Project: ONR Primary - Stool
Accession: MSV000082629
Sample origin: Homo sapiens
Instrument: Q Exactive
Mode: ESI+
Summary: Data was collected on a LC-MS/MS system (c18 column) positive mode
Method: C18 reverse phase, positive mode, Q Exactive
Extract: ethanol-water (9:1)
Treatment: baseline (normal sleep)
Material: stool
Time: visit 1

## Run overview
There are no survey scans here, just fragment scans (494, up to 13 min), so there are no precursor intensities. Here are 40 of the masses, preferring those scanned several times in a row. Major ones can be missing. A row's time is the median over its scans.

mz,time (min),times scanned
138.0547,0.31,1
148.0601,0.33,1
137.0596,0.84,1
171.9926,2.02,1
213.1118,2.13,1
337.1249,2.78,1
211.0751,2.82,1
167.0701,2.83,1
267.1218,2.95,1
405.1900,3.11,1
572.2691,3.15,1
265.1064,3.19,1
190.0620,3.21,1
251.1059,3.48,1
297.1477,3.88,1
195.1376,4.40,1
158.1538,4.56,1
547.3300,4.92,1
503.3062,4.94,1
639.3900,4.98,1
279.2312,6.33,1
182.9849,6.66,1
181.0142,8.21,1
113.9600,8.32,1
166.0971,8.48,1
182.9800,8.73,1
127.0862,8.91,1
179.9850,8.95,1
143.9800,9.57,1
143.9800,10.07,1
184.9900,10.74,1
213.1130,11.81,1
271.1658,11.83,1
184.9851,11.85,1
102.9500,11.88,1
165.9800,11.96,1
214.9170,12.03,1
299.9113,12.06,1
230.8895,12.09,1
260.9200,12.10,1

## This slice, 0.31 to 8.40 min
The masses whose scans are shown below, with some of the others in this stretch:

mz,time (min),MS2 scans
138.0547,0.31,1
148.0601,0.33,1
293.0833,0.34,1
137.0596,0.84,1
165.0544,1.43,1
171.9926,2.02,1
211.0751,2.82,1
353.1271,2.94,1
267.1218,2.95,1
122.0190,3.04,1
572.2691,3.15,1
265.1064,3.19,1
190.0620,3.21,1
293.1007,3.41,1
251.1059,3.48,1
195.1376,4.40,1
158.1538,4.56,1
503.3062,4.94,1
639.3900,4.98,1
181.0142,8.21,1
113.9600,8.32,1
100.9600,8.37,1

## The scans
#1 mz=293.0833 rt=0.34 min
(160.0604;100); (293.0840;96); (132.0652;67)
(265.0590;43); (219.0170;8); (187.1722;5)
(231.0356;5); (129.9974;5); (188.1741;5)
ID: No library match. Formula: undetermined.

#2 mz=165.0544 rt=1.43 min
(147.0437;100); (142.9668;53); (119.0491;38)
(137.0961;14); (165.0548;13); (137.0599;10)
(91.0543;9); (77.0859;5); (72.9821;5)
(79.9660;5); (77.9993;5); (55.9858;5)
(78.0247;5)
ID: The ion is C9H9O3+. A better scan would help confirm this.
Assigned peaks: m/z 165.0548 precursor; m/z 147.0437 C9H7O2+ (loss of H2O); m/z 137.0599 C8H9O2+ (loss of CO); m/z 119.0491 C8H7O+ (loss of CH2O2); m/z 91.0543 C7H7+ (loss of C2H2O3)

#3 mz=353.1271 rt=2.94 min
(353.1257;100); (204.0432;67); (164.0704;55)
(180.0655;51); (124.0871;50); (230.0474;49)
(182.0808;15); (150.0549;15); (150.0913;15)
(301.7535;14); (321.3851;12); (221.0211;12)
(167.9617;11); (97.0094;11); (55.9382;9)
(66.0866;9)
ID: Ion C15H21N4O4S+, likely [M+H]+ of C15H20N4O4S; structure open. Class: Benzene and substituted derivatives.
Ranked candidates for C15H20N4O4S [M+H]+: 48% Cc1cc(C)nc(NS(=O)(=O)c2ccc(NCC(O)CO)cc2)n1; 19% Cc1cc(NS(=O)(=O)c2ccc(NCC(O)CO)cc2)nc(C)n1; 33% not listed
Assigned peaks: m/z 353.1257 precursor; m/z 230.0474 C9H12NO4S+; m/z 204.0432 C6H10N3O3S+; m/z 182.0808 C9H12NO3+; m/z 180.0655 C9H10NO3+; m/z 164.0704 C9H10NO2+; m/z 150.0913 C9H12NO+; m/z 150.0549 C8H8NO2+; m/z 124.0871 C6H10N3+

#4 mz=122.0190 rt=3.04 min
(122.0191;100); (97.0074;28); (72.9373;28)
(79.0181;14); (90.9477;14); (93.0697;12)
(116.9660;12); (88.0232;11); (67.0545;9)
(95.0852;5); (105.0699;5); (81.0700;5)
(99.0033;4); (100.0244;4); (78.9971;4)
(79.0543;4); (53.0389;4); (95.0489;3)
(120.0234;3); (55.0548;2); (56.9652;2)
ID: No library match. Formula: undetermined.

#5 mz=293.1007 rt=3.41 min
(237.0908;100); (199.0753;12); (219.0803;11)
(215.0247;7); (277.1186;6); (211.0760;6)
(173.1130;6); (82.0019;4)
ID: The ion is C15H17O6+. A better scan would help confirm this. Much of the strong signal is not assigned to this ion.

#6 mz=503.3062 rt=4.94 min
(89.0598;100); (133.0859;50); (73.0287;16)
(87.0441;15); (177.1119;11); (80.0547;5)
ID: [M+H]+ of C22H46O12, probably undecaethylene glycol, OCCOCCOCCOCCOCCOCCOCCOCCOCCOCCOCCO. Class: Organooxygen compounds.
Ranked candidates for C22H46O12 [M+H]+: 84% undecaethylene glycol, OCCOCCOCCOCCOCCOCCOCCOCCOCCOCCOCCO; 16% not listed
Assigned peaks: m/z 177.1119 C8H17O4+ from *CCOCCOCCOCCO; m/z 133.0859 C6H13O3+ from *CCOCCOCCO; m/z 89.0598 C4H9O2+ from *CCOCCO; m/z 87.0441 C4H7O2+; m/z 73.0287 C3H5O2+

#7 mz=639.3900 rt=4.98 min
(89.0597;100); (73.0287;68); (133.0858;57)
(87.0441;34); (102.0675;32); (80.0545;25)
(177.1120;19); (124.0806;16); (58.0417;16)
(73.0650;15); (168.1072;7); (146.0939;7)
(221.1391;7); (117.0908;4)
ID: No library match. Formula: undetermined. Fragments with one fitting formula: 133.0858 C6H13O3+, 89.0597 C4H9O2+, 87.0441 C4H7O2+, 73.0650 C4H9O+, 73.0287 C3H5O2+. Commonly read as 133.0858 (polyethylene glycol unit), 89.0597 (polyethylene glycol unit), though other structures fit.

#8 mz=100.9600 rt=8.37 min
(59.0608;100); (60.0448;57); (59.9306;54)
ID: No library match. Formula: undetermined.

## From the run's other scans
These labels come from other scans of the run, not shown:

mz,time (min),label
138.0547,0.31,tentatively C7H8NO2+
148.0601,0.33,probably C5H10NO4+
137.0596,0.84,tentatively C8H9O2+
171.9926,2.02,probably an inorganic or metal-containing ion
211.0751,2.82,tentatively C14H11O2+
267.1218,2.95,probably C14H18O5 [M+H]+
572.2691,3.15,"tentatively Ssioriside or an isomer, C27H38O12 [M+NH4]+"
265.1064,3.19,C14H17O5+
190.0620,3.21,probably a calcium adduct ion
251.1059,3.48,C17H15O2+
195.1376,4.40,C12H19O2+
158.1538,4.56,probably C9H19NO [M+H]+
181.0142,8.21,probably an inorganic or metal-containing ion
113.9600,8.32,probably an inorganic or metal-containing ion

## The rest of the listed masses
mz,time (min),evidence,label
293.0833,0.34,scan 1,no label
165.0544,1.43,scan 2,probably C9H9O3+
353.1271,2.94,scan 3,probably C15H20N4O4S [M+H]+
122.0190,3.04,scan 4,no label
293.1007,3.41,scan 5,probably C15H17O6+ (the spectrum may be mixed)
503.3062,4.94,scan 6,"likely undecaethylene glycol, C22H46O12 [M+H]+, usually a lab contaminant"
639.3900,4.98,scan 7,no label
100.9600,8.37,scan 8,no label